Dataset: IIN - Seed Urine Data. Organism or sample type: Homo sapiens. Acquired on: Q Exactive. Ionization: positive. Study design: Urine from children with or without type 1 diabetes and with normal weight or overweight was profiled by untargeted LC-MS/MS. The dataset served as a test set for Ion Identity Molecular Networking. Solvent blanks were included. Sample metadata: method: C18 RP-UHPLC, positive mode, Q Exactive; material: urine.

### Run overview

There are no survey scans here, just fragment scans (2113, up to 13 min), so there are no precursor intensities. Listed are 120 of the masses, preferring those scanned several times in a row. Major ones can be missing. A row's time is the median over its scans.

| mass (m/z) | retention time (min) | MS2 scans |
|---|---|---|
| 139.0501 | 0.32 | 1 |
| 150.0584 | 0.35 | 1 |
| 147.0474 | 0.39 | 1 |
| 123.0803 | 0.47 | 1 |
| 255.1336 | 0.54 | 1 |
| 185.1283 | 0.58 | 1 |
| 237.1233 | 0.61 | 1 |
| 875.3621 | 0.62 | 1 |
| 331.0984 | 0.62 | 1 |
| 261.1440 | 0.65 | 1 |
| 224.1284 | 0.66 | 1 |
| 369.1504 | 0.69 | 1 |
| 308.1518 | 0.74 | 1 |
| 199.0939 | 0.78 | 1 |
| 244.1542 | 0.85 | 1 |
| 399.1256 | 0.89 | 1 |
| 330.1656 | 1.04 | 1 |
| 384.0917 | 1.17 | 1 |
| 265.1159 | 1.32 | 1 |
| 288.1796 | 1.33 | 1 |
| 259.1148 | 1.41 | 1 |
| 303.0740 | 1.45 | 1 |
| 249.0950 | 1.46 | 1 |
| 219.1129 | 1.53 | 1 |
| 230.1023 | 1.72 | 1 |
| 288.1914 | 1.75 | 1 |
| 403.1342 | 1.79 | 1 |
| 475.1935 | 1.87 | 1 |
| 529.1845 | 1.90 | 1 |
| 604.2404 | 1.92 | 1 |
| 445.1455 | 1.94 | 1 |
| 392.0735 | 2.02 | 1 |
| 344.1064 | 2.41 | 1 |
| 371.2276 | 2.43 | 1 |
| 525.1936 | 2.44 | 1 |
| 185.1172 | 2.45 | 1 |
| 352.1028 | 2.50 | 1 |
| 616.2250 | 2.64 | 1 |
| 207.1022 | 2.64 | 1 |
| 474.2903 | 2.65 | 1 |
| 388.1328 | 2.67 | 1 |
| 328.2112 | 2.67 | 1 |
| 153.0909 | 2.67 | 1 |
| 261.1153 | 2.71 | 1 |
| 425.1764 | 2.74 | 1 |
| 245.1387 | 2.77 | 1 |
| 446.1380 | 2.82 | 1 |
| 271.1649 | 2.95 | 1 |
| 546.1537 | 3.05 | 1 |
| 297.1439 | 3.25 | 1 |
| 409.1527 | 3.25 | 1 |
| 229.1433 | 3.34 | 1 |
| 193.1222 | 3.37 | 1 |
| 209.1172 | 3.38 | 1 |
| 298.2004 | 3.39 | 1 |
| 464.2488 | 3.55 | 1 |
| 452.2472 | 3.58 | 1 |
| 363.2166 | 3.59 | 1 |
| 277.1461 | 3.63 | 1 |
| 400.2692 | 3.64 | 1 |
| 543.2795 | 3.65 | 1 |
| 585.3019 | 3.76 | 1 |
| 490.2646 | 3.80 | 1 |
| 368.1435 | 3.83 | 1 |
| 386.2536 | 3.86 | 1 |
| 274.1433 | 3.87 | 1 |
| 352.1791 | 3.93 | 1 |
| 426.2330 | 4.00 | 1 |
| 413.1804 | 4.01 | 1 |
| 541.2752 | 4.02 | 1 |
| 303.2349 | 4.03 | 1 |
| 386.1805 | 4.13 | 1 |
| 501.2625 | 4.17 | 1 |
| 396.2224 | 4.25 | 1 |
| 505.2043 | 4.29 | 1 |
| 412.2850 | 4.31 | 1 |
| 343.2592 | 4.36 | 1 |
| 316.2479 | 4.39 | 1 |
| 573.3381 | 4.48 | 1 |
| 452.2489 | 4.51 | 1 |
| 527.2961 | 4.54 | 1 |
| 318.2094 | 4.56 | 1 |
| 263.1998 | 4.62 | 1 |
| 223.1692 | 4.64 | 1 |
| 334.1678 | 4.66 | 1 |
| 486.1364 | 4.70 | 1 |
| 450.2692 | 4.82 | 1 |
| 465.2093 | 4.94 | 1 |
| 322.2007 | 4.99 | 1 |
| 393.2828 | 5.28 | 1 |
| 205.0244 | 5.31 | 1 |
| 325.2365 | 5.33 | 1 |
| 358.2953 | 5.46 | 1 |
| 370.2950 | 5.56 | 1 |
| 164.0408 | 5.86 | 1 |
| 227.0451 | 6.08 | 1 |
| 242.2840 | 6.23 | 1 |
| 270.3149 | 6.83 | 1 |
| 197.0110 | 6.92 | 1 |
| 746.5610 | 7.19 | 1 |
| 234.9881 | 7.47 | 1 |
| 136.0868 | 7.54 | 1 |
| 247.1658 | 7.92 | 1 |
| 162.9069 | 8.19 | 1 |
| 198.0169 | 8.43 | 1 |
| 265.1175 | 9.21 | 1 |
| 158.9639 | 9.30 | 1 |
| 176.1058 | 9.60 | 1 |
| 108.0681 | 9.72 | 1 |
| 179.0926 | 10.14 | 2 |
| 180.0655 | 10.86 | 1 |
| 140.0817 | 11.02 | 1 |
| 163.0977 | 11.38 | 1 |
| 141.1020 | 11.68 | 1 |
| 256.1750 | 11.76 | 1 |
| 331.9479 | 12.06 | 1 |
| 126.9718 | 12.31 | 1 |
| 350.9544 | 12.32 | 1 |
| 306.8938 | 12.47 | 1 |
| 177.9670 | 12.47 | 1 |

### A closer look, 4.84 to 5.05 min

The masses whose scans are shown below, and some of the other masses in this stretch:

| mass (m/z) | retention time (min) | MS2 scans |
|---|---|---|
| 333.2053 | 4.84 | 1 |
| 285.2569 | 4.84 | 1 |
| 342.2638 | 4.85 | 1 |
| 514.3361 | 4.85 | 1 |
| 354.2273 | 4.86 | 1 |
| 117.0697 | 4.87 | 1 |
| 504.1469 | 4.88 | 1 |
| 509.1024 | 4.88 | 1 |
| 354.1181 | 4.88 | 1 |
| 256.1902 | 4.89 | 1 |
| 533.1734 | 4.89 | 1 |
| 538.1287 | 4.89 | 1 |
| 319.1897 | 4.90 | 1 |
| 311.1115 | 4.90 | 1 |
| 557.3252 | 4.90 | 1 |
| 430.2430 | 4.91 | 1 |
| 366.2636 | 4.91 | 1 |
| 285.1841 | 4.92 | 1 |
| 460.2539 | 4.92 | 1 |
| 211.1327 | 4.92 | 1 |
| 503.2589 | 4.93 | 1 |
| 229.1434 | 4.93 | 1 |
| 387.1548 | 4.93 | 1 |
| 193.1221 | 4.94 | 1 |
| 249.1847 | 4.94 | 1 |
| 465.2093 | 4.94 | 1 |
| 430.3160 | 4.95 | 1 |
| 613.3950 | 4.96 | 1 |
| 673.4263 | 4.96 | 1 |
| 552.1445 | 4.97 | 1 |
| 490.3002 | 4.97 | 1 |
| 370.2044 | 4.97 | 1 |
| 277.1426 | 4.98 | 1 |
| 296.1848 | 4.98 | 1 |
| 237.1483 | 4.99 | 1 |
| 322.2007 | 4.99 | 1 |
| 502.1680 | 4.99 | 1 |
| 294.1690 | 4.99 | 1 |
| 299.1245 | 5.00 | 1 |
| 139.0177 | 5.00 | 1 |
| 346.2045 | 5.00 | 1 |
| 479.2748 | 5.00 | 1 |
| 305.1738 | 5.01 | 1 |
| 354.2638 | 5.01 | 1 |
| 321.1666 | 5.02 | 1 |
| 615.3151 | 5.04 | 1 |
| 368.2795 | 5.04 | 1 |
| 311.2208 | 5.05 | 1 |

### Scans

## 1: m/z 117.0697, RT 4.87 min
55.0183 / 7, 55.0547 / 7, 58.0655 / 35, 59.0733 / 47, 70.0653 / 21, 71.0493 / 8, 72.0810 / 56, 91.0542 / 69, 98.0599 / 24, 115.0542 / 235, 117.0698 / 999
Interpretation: The ion is C9H9+.

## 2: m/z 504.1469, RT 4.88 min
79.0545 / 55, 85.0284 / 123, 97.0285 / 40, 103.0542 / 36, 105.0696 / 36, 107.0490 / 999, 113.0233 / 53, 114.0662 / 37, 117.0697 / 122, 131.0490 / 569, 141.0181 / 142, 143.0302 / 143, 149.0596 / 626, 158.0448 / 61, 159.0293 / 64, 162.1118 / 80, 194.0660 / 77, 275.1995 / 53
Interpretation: Small ions: 117.0697 C9H9+, 113.0233 C5H5O3+, 107.0490 C7H7O+, 85.0284 C4H5O2+, 79.0545 C6H7+. Ranked ion formulas (unconfirmed): C19H26N3O13+, score 0.18.

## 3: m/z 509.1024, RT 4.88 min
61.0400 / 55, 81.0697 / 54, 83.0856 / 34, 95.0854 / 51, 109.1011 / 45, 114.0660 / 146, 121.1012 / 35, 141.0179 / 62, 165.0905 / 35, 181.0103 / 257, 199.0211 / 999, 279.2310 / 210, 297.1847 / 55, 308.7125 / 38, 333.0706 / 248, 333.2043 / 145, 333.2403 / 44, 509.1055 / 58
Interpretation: Neutral losses: C6H8O6 to 333.0706. Small ions: 114.0660 C4H8N3O+, 95.0854 C7H11+, 81.0697 C6H9+.

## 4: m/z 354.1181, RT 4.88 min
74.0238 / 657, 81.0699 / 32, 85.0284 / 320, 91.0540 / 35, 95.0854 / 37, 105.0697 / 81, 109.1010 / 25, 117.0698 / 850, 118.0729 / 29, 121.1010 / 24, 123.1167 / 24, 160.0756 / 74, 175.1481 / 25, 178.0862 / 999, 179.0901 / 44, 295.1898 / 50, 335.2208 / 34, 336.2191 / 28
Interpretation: Ion formula probably C16H20NO8+. Confidence 0.78.
Peak formulas, by exact mass: 74.0238 = C2H4NO2+; 85.0284 = C4H5O2+; 105.0697 = C8H9+; 117.0698 = C9H9+; 160.0756 = C10H10NO+; 178.0862 = C10H12NO2+

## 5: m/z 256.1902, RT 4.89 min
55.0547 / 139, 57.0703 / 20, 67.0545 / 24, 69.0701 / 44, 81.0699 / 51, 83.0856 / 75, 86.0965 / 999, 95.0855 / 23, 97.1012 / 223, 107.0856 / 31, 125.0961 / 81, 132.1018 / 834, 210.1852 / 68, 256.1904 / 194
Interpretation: Ion C14H26NO3+, likely [M+H]+ of C14H25NO3; structure open. Confidence 0.84. Likely class: Carboxylic acids and derivatives.
Peak formulas, by exact mass: 55.0547 = C4H7+; 69.0701 = C5H9+; 81.0699 = C6H9+; 83.0856 = C6H11+; 86.0965 = C5H12N+; 97.1012 = C7H13+; 125.0961 = C8H13O+; 132.1018 = C6H14NO2+; 210.1852 = C13H24NO+ (CH2O2 lost); 256.1904 = C14H26NO3+ precursor

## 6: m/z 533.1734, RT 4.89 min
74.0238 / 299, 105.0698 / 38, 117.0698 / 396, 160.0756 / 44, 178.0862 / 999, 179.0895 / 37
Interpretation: Small ions: 117.0698 C9H9+, 74.0238 C2H4NO2+. Ranked ion formulas (unconfirmed): C20H29N4O13+, score 0.09; C29H29N2O6S+, score 0.08.

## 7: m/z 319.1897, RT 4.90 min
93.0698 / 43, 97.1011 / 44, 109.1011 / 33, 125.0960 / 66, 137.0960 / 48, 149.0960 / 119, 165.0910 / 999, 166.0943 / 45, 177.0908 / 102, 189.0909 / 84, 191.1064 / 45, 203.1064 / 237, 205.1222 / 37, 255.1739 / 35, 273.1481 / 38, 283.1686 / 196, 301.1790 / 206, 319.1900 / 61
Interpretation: The ion is C19H27O4+. Confidence 1.00.
Peak formulas, by exact mass: 93.0698 = C7H9+; 97.1011 = C7H13+; 125.0960 = C8H13O+; 137.0960 = C9H13O+; 149.0960 = C10H13O+; 165.0910 = C10H13O2+; 177.0908 = C11H13O2+; 189.0909 = C12H13O2+; 191.1064 = C12H15O2+; 203.1064 = C13H15O2+; 283.1686 = C19H23O2+ (2 H2O lost); 301.1790 = C19H25O3+ (H2O lost); 319.1900 = C19H27O4+ precursor

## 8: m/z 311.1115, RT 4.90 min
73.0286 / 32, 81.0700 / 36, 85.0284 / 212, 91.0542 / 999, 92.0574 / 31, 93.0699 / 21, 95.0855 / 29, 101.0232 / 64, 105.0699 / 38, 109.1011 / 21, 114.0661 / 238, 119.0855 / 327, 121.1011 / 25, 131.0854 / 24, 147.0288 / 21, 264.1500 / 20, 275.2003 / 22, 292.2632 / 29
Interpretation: Ion C15H19O7+, likely [M+H]+ of C15H18O7; structure open. Confidence 0.84.
Peak formulas, by exact mass: 85.0284 = C4H5O2+; 91.0542 = C7H7+; 101.0232 = C4H5O3+; 119.0855 = C9H11+

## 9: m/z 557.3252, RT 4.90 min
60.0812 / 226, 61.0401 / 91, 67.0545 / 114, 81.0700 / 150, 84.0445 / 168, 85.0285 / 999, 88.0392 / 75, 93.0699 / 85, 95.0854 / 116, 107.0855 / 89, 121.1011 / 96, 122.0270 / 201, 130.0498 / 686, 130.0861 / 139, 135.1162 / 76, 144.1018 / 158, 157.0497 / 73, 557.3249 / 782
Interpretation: Small ions: 157.0497 C7H9O4+, 135.1162 C10H15+, 130.0861 C6H12NO2+, 130.0498 C5H8NO3+, 121.1011 C9H13+, 107.0855 C8H11+, 95.0854 C7H11+, 93.0699 C7H9+, 88.0392 C3H6NO2+, 85.0285 C4H5O2+, 84.0445 C4H6NO+, 81.0700 C6H9+, 67.0545 C5H7+, 60.0812 C3H10N+. Commonly read as 85.0285 (the acylcarnitine marker), 84.0445 (glutamate or glutamine fragment), though other structures fit. Ranked ion formulas (unconfirmed): C28H49N2O7S+, score 0.14.

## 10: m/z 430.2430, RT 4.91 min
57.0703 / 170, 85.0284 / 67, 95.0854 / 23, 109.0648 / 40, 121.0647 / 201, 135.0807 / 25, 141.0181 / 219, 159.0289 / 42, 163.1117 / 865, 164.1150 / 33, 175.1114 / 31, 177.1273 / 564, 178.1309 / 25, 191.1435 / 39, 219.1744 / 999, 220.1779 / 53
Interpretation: Ion C21H36NO8+, likely [M+NH4]+ of C21H32O8; structure open. Confidence 0.95.
Peak formulas, by exact mass: 57.0703 = C4H9+; 85.0284 = C4H5O2+; 121.0647 = C8H9O+; 141.0181 = C6H5O4+; 159.0289 = C6H7O5+; 163.1117 = C11H15O+; 177.1273 = C12H17O+; 219.1744 = C15H23O+

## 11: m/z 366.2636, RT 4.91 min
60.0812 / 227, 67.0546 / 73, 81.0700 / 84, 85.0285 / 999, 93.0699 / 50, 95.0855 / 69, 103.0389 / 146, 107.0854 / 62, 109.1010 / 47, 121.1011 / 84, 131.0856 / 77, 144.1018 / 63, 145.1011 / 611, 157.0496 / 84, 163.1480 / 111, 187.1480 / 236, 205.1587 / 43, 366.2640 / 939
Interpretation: Lipid: CAR 14:3 (C21H35NO4, [M+H]+).
Peak formulas, by exact mass: 60.0812 = C3H10N+; 67.0546 = C5H7+; 81.0700 = C6H9+; 85.0285 = C4H5O2+; 93.0699 = C7H9+; 95.0855 = C7H11+; 103.0389 = C4H7O3+; 107.0854 = C8H11+; 109.1010 = C8H13+; 121.1011 = C9H13+; 131.0856 = C10H11+; 144.1018 = C7H14NO2+; 145.1011 = C11H13+; 157.0496 = C7H9O4+; 163.1480 = C12H19+; 187.1480 = C14H19+; 205.1587 = C14H21O+; 366.2640 = C21H36NO4+ precursor

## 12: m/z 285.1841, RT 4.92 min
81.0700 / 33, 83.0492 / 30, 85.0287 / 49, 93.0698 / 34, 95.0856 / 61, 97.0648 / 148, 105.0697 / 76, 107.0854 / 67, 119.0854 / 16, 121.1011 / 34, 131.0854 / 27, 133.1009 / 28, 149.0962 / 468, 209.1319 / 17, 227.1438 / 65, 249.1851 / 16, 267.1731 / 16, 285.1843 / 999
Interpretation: The ion is C19H25O2+. Confidence 1.00.
Peak formulas, by exact mass: 81.0700 = C6H9+; 83.0492 = C5H7O+; 85.0287 = C4H5O2+; 93.0698 = C7H9+; 95.0856 = C7H11+; 97.0648 = C6H9O+; 105.0697 = C8H9+; 107.0854 = C8H11+; 121.1011 = C9H13+; 131.0854 = C10H11+; 133.1009 = C10H13+; 149.0962 = C10H13O+; 227.1438 = C16H19O+ (C3H6O lost); 285.1843 = C19H25O2+ precursor

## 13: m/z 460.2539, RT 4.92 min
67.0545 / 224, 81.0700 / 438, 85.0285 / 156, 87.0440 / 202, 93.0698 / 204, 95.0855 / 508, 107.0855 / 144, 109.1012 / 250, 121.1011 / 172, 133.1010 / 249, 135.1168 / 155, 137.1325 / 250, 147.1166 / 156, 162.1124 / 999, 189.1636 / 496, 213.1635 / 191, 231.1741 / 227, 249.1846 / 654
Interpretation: The ion is C22H38NO9+. Confidence 0.97.
Peak formulas, by exact mass: 67.0545 = C5H7+; 81.0700 = C6H9+; 85.0285 = C4H5O2+; 87.0440 = C4H7O2+; 93.0698 = C7H9+; 95.0855 = C7H11+; 107.0855 = C8H11+; 109.1012 = C8H13+; 121.1011 = C9H13+; 133.1010 = C10H13+; 135.1168 = C10H15+; 137.1325 = C10H17+; 147.1166 = C11H15+; 162.1124 = C7H16NO3+; 189.1636 = C14H21+; 213.1635 = C16H21+; 231.1741 = C16H23O+; 249.1846 = C16H25O2+

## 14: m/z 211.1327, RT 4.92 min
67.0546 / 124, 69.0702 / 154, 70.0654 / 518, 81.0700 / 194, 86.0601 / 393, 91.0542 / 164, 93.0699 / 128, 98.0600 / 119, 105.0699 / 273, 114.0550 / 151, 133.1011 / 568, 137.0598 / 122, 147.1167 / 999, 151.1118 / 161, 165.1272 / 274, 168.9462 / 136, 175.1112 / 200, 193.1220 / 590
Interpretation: Neutral losses: H2O to 193.1220, 2 H2O to 175.1112, CH2O2 to 165.1272, CH2O2 + H2O to 147.1167. Small ions: 151.1118 C10H15O+, 147.1167 C11H15+, 133.1011 C10H13+, 105.0699 C8H9+, 93.0699 C7H9+, 91.0542 C7H7+, 81.0700 C6H9+, 69.0702 C5H9+, 67.0546 C5H7+. Commonly read as 91.0542 (benzyl or tropylium), though other structures fit.

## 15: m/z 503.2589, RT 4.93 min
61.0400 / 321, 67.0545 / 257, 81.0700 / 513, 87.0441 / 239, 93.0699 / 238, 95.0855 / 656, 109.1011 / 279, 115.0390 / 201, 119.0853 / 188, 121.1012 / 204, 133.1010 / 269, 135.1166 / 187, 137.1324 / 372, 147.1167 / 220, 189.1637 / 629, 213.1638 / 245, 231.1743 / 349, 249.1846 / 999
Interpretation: Ranked ion formulas (unconfirmed): C23H39N2O10+, score 0.63. Under C23H39N2O10+: peaks explained: 249.1846 C16H25O2+, 231.1743 C16H23O+, 213.1638 C16H21+, 189.1637 C14H21+, 147.1167 C11H15+, 137.1324 C10H17+, 135.1166 C10H15+, 133.1010 C10H13+, 121.1012 C9H13+, 119.0853 C9H11+, 115.0390 C5H7O3+, 109.1011 C8H13+, 95.0855 C7H11+, 93.0699 C7H9+, 87.0441 C4H7O2+, 81.0700 C6H9+, 67.0545 C5H7+.

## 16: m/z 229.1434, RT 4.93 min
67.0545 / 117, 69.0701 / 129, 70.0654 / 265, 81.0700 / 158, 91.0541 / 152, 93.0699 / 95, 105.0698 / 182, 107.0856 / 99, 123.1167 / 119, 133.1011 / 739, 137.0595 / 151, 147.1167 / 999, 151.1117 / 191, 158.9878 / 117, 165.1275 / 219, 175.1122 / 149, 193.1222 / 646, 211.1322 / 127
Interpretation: C12H21O4+ fits the precursor's mass; [M+H]+ of C12H20O4. Structure not assigned.
Peak formulas, by exact mass: 67.0545 = C5H7+; 69.0701 = C5H9+; 81.0700 = C6H9+; 91.0541 = C7H7+; 93.0699 = C7H9+; 105.0698 = C8H9+; 107.0856 = C8H11+; 123.1167 = C9H15+; 133.1011 = C10H13+; 147.1167 = C11H15+; 151.1117 = C10H15O+ (C2H6O3 lost); 165.1275 = C11H17O+ (CH2O2 + H2O lost); 175.1122 = C12H15O+ (3 H2O lost); 193.1222 = C12H17O2+ (2 H2O lost); 211.1322 = C12H19O3+ (H2O lost)

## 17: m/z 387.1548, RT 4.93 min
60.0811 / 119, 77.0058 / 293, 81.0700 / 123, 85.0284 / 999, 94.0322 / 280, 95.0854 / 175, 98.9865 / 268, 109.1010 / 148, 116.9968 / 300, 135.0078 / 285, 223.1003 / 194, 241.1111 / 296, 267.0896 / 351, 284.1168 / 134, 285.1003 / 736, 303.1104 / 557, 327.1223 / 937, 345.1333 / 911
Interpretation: Small ions: 109.1010 C8H13+, 95.0854 C7H11+, 85.0284 C4H5O2+, 81.0700 C6H9+, 60.0811 C3H10N+. Commonly read as 85.0284 (the acylcarnitine marker), though other structures fit.

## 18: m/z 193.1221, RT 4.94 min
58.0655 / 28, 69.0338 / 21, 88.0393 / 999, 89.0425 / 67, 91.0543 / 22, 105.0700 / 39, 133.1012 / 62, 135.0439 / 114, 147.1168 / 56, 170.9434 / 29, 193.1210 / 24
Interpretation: The ion is C12H17O2+. Much of the strong signal is not assigned to this ion.

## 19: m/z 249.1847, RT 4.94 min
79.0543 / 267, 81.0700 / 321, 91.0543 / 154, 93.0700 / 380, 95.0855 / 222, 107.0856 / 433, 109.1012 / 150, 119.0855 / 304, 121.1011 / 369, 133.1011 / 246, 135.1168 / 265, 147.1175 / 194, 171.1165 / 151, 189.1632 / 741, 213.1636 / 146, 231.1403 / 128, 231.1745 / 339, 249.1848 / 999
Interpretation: The ion is C16H25O2+. Confidence 1.00.
Peak formulas, by exact mass: 79.0543 = C6H7+; 81.0700 = C6H9+; 91.0543 = C7H7+; 93.0700 = C7H9+; 95.0855 = C7H11+; 107.0856 = C8H11+; 109.1012 = C8H13+; 119.0855 = C9H11+; 121.1011 = C9H13+; 133.1011 = C10H13+; 135.1168 = C10H15+; 147.1175 = C11H15+; 171.1165 = C13H15+; 189.1632 = C14H21+ (C2H4O2 lost); 213.1636 = C16H21+ (2 H2O lost); 231.1745 = C16H23O+ (H2O lost); 249.1848 = C16H25O2+ precursor

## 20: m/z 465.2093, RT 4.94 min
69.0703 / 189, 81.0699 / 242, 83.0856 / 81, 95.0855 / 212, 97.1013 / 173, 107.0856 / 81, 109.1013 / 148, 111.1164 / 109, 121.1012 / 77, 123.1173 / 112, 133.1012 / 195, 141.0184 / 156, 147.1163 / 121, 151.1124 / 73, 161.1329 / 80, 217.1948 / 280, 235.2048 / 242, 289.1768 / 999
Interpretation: Ion C22H34NaO9+, likely [M+Na]+ of C22H34O9; structure open. This ion alone may not settle the call. Confidence 0.89.
Peak formulas, by exact mass: 69.0703 = C5H9+; 81.0699 = C6H9+; 83.0856 = C6H11+; 95.0855 = C7H11+; 97.1013 = C7H13+; 107.0856 = C8H11+; 109.1013 = C8H13+; 111.1164 = C8H15+; 121.1012 = C9H13+; 123.1173 = C9H15+; 133.1012 = C10H13+; 141.0184 = C6H5O4+; 147.1163 = C11H15+; 151.1124 = C10H15O+; 161.1329 = C12H17+; 217.1948 = C16H25+; 235.2048 = C16H27O+; 289.1768 = C16H26NaO3+

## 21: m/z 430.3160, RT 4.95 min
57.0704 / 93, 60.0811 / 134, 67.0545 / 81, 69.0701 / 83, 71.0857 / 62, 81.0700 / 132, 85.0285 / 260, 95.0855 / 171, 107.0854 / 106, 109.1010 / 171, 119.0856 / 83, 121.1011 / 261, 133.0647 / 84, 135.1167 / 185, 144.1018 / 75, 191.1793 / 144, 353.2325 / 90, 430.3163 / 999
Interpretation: [M+H]+ of CAR 16:1;O2, C23H43NO6 (rule-based lipid annotation).
Peak formulas, by exact mass: 57.0704 = C4H9+; 60.0811 = C3H10N+; 67.0545 = C5H7+; 69.0701 = C5H9+; 71.0857 = C5H11+; 81.0700 = C6H9+; 85.0285 = C4H5O2+; 95.0855 = C7H11+; 107.0854 = C8H11+; 109.1010 = C8H13+; 119.0856 = C9H11+; 121.1011 = C9H13+; 133.0647 = C9H9O+; 135.1167 = C10H15+; 144.1018 = C7H14NO2+; 191.1793 = C14H23+; 353.2325 = C20H33O5+; 430.3163 = C23H44NO6+ precursor

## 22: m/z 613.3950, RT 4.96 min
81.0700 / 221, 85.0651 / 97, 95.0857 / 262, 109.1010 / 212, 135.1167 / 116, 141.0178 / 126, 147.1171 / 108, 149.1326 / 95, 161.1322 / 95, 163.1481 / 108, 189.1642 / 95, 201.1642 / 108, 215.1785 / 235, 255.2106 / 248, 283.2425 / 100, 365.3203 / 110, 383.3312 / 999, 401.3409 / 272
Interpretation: Ion C33H57O10+, likely [M+H]+ of C33H56O10; structure open. Confidence 0.89. Likely class: Steroids and steroid derivatives.
Peak formulas, by exact mass: 81.0700 = C6H9+; 85.0651 = C5H9O+; 95.0857 = C7H11+; 109.1010 = C8H13+; 135.1167 = C10H15+; 141.0178 = C6H5O4+; 147.1171 = C11H15+; 149.1326 = C11H17+; 161.1322 = C12H17+; 163.1481 = C12H19+; 189.1642 = C14H21+; 201.1642 = C15H21+; 215.1785 = C16H23+; 255.2106 = C19H27+; 283.2425 = C21H31+; 383.3312 = C27H43O+; 401.3409 = C27H45O2+

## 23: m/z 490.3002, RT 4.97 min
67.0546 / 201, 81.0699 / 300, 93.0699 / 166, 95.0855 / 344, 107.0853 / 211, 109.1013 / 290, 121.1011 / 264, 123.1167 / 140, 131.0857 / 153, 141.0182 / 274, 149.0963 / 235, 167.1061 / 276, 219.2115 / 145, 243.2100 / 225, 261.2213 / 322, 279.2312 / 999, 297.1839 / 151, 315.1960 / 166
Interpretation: Ion C24H44NO9+, likely [M+NH4]+ of C24H40O9; structure open. Confidence 0.97. Likely class: Fatty Acyls.
Peak formulas, by exact mass: 67.0546 = C5H7+; 81.0699 = C6H9+; 93.0699 = C7H9+; 95.0855 = C7H11+; 107.0853 = C8H11+; 109.1013 = C8H13+; 121.1011 = C9H13+; 123.1167 = C9H15+; 131.0857 = C10H11+; 141.0182 = C6H5O4+; 149.0963 = C10H13O+; 167.1061 = C10H15O2+; 219.2115 = C16H27+; 243.2100 = C18H27+; 261.2213 = C18H29O+; 279.2312 = C18H31O2+

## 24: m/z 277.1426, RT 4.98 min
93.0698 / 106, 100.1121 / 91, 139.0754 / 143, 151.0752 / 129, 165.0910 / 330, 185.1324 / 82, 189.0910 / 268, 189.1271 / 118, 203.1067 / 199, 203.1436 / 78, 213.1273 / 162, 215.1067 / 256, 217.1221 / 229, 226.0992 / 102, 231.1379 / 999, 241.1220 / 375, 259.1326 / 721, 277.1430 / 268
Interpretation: The ion is C16H21O4+. Confidence 1.00.
Peak formulas, by exact mass: 93.0698 = C7H9+; 139.0754 = C8H11O2+; 151.0752 = C9H11O2+; 165.0910 = C10H13O2+; 185.1324 = C14H17+ (C2H4O4 lost); 189.0910 = C12H13O2+ (C4H8O2 lost); 189.1271 = C13H17O+ (C3H4O3 lost); 203.1067 = C13H15O2+ (C3H6O2 lost); 203.1436 = C14H19O+ (C2H2O3 lost); 213.1273 = C15H17O+ (CH2O2 + H2O lost); 215.1067 = C14H15O2+ (C2H6O2 lost); 217.1221 = C14H17O2+ (C2H4O2 lost); 226.0992 = C15H14O2+•; 231.1379 = C15H19O2+ (CH2O2 lost); 241.1220 = C16H17O2+ (2 H2O lost); 259.1326 = C16H19O3+ (H2O lost); 277.1430 = C16H21O4+ precursor

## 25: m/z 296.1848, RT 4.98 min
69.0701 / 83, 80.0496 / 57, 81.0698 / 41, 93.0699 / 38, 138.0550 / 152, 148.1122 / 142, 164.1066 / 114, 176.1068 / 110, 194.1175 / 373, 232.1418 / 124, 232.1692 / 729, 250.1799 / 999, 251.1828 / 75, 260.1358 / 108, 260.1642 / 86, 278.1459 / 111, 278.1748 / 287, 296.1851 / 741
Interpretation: Ion C16H26NO4+, likely [M+H]+ of C16H25NO4; structure open. Confidence 0.93.
Peak formulas, by exact mass: 69.0701 = C5H9+; 80.0496 = C5H6N+; 81.0698 = C6H9+; 138.0550 = C7H8NO2+; 148.1122 = C10H14N+; 164.1066 = C10H14NO+; 176.1068 = C11H14NO+; 194.1175 = C11H16NO2+; 232.1692 = C15H22NO+ (CH2O2 + H2O lost); 250.1799 = C15H24NO2+ (CH2O2 lost); 260.1642 = C16H22NO2+ (2 H2O lost); 278.1748 = C16H24NO3+ (H2O lost); 296.1851 = C16H26NO4+ precursor

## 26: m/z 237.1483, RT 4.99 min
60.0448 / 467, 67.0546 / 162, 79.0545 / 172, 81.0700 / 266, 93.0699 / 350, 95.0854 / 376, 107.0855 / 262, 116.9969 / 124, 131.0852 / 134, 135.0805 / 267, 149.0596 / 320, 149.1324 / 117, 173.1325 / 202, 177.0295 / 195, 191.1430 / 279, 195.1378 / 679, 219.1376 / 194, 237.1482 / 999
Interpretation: The ion is C14H21O3+. Confidence 1.00.
Peak formulas, by exact mass: 67.0546 = C5H7+; 79.0545 = C6H7+; 81.0700 = C6H9+; 93.0699 = C7H9+; 95.0854 = C7H11+; 107.0855 = C8H11+; 131.0852 = C10H11+; 135.0805 = C9H11O+; 149.0596 = C9H9O2+ (C5H12O lost); 149.1324 = C11H17+ (C3H4O3 lost); 173.1325 = C13H17+ (CH2O2 + H2O lost); 191.1430 = C13H19O+ (CH2O2 lost); 195.1378 = C12H19O2+ (C2H2O lost); 219.1376 = C14H19O2+ (H2O lost); 237.1482 = C14H21O3+ precursor

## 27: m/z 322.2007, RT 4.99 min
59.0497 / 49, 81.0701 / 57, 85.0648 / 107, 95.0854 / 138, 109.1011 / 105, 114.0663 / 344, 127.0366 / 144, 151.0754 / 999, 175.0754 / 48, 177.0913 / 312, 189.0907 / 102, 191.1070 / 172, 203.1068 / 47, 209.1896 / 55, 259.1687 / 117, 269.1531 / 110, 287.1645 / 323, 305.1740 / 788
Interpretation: Ion C18H28NO4+, likely [M+NH4]+ of C18H24O4; structure open. Confidence 0.97.
Peak formulas, by exact mass: 59.0497 = C3H7O+; 81.0701 = C6H9+; 85.0648 = C5H9O+; 95.0854 = C7H11+; 109.1011 = C8H13+; 151.0754 = C9H11O2+; 175.0754 = C11H11O2+; 177.0913 = C11H13O2+; 189.0907 = C12H13O2+; 191.1070 = C12H15O2+; 203.1068 = C13H15O2+; 209.1896 = C14H25O+; 259.1687 = C17H23O2+ (CH5NO2 lost); 269.1531 = C18H21O2+ (2 H2O + NH3 lost); 287.1645 = C18H23O3+ (H2O + NH3 lost); 305.1740 = C18H25O4+ (NH3 lost)
Ranked candidates for C18H24O4 [M+NH4]+: 0.15 CC(=CCCC1(C)CCc2cc(O)c(C)c(C)c2O1)C(=O)O (in silico); 0.85 something else

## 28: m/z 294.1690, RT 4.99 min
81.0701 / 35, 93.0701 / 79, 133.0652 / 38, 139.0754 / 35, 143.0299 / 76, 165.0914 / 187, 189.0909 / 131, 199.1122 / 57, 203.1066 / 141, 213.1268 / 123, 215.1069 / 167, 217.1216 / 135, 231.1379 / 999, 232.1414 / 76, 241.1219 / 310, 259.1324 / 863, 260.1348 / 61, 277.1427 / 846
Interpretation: Ion C16H24NO4+, likely [M+NH4]+ of C16H20O4; structure open. Confidence 0.97.
Peak formulas, by exact mass: 93.0701 = C7H9+; 165.0914 = C10H13O2+; 189.0909 = C12H13O2+; 199.1122 = C14H15O+; 203.1066 = C13H15O2+ (C3H9NO2 lost); 213.1268 = C15H17O+; 215.1069 = C14H15O2+; 217.1216 = C14H17O2+ (C2H7NO2 lost); 231.1379 = C15H19O2+ (CH5NO2 lost); 241.1219 = C16H17O2+ (2 H2O + NH3 lost); 259.1324 = C16H19O3+ (H2O + NH3 lost); 277.1427 = C16H21O4+ (NH3 lost)
Ranked candidates for C16H20O4 [M+NH4]+: 0.24 CC1=C(C)C(=O)C(CCC2(C)CCC(=O)O2)=C(C)C1=O; 0.16 CC(=CCC1=C(C)C(=O)C(C)=C(C)C1=O)CCC(=O)O; 0.60 something else

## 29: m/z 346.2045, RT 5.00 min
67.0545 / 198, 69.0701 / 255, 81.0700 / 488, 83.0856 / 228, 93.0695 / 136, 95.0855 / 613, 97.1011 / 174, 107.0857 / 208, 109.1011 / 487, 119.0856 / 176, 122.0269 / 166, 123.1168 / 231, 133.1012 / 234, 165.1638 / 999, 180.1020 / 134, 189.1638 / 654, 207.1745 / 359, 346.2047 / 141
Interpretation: The ion is C17H32NO4S+. Confidence 0.97.
Peak formulas, by exact mass: 67.0545 = C5H7+; 69.0701 = C5H9+; 81.0700 = C6H9+; 83.0856 = C6H11+; 93.0695 = C7H9+; 95.0855 = C7H11+; 97.1011 = C7H13+; 107.0857 = C8H11+; 109.1011 = C8H13+; 119.0856 = C9H11+; 122.0269 = C3H8NO2S+; 123.1168 = C9H15+; 133.1012 = C10H13+; 165.1638 = C12H21+; 180.1020 = C10H14NO2+; 189.1638 = C14H21+; 207.1745 = C14H23O+; 346.2047 = C17H32NO4S+ precursor

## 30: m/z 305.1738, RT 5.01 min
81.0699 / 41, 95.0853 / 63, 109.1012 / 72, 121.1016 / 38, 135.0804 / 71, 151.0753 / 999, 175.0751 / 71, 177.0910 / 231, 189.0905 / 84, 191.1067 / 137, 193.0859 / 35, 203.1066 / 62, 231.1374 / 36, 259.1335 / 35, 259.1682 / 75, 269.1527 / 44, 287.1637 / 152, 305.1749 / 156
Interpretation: Comes out with scan 27, and the two masses fit one molecule, C18H24O4, as [M+NH4]+ there and [M+H]+ here. The ion is then C18H25O4+.
Peak formulas, by exact mass: 81.0699 = C6H9+; 95.0853 = C7H11+; 109.1012 = C8H13+; 135.0804 = C9H11O+; 151.0753 = C9H11O2+; 175.0751 = C11H11O2+; 177.0910 = C11H13O2+; 189.0905 = C12H13O2+; 191.1067 = C12H15O2+; 203.1066 = C13H15O2+; 259.1682 = C17H23O2+ (CH2O2 lost); 269.1527 = C18H21O2+ (2 H2O lost); 287.1637 = C18H23O3+ (H2O lost); 305.1749 = C18H25O4+ precursor

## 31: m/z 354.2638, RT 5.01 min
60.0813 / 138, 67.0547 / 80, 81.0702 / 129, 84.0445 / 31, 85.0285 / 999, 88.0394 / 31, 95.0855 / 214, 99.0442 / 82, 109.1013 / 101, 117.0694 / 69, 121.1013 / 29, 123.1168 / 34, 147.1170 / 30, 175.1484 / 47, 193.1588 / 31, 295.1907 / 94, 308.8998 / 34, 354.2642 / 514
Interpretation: Lipid: CAR 13:2 (C20H35NO4, [M+H]+).
Peak formulas, by exact mass: 60.0813 = C3H10N+; 67.0547 = C5H7+; 81.0702 = C6H9+; 85.0285 = C4H5O2+; 95.0855 = C7H11+; 99.0442 = C5H7O2+; 109.1013 = C8H13+; 117.0694 = C9H9+; 175.1484 = C13H19+; 295.1907 = C17H27O4+ (C3H9N lost); 354.2642 = C20H36NO4+ precursor

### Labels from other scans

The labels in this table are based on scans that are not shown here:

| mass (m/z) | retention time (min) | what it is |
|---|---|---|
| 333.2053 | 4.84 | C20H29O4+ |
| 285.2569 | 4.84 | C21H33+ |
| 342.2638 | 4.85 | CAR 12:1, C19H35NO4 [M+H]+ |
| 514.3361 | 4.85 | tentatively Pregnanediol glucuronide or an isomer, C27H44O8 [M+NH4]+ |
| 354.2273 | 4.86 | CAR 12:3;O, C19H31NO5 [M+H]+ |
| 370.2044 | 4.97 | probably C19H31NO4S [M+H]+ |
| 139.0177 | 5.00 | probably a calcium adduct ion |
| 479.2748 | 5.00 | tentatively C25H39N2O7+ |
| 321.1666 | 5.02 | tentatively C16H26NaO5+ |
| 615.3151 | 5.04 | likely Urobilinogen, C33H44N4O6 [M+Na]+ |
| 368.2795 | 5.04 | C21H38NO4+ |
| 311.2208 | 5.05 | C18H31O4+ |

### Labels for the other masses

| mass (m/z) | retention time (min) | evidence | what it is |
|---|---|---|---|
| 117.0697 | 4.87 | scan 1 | probably C9H9+ |
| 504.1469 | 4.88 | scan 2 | no label |
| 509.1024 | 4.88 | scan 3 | no label |
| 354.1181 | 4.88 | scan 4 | tentatively C16H20NO8+ |
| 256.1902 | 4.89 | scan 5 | probably C14H25NO3 [M+H]+ |
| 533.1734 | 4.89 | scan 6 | no label |
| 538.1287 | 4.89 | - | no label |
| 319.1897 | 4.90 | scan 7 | C19H27O4+ |
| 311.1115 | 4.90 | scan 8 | probably C15H18O7 [M+H]+ |
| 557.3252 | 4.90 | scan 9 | no label |
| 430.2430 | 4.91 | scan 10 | probably C21H32O8 [M+NH4]+ |
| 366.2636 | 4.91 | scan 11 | CAR 14:3, C21H35NO4 [M+H]+ |
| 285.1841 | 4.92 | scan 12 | C19H25O2+ |
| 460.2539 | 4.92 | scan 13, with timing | probably [M+NH4]+ of the molecule that gives 465.2093 (C22H34O9) |
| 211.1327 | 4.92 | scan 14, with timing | probably [M+H-H2O]+ of the molecule that gives 229.1434 (C12H20O4) |
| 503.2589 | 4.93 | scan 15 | no label |
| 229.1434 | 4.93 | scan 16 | probably C12H20O4 [M+H]+ |
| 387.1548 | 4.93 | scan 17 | no label |
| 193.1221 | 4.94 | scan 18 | probably C12H17O2+ (the spectrum may be mixed) |
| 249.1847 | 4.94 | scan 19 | C16H25O2+ |
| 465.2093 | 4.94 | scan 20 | probably C22H34O9 [M+Na]+ |
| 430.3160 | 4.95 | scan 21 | CAR 16:1;O2, C23H43NO6 [M+H]+ |
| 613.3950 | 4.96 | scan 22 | probably C33H56O10 [M+H]+ |
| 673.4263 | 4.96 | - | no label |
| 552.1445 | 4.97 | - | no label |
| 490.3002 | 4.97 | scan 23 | probably C24H40O9 [M+NH4]+ |
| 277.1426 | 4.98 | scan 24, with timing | probably [M+H]+ of the molecule that gives 294.1690 (C16H20O4) |
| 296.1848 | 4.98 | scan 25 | probably C16H25NO4 [M+H]+ |
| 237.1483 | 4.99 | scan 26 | C14H21O3+ |
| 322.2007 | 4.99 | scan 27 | probably C18H24O4 [M+NH4]+ |
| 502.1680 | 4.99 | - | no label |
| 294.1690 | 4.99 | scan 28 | probably C16H20O4 [M+NH4]+ |
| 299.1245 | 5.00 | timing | probably [M+Na]+ of the molecule that gives 294.1690 (C16H20O4) |
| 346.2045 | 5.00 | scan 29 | C17H32NO4S+ |
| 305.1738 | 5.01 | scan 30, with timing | probably [M+H]+ of the molecule that gives 322.2007 (C18H24O4) |
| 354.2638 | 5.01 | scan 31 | CAR 13:2, C20H35NO4 [M+H]+ |

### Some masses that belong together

- At 4.93 min, 2 masses probably come from one molecule, C12H20O4: 229.1434 [M+H]+ and 211.1327 [M+H-H2O]+.
- At 4.94 min, 2 masses probably come from one molecule, C22H34O9: 465.2093 [M+Na]+ and 460.2539 [M+NH4]+.
- At 4.99 min, 2 masses probably come from one molecule, C18H24O4: 322.2007 [M+NH4]+ and 305.1738 [M+H]+.
- At 4.99 min, 3 masses probably come from one molecule, C16H20O4: 294.1690 [M+NH4]+, 277.1426 [M+H]+ and 299.1245 [M+Na]+.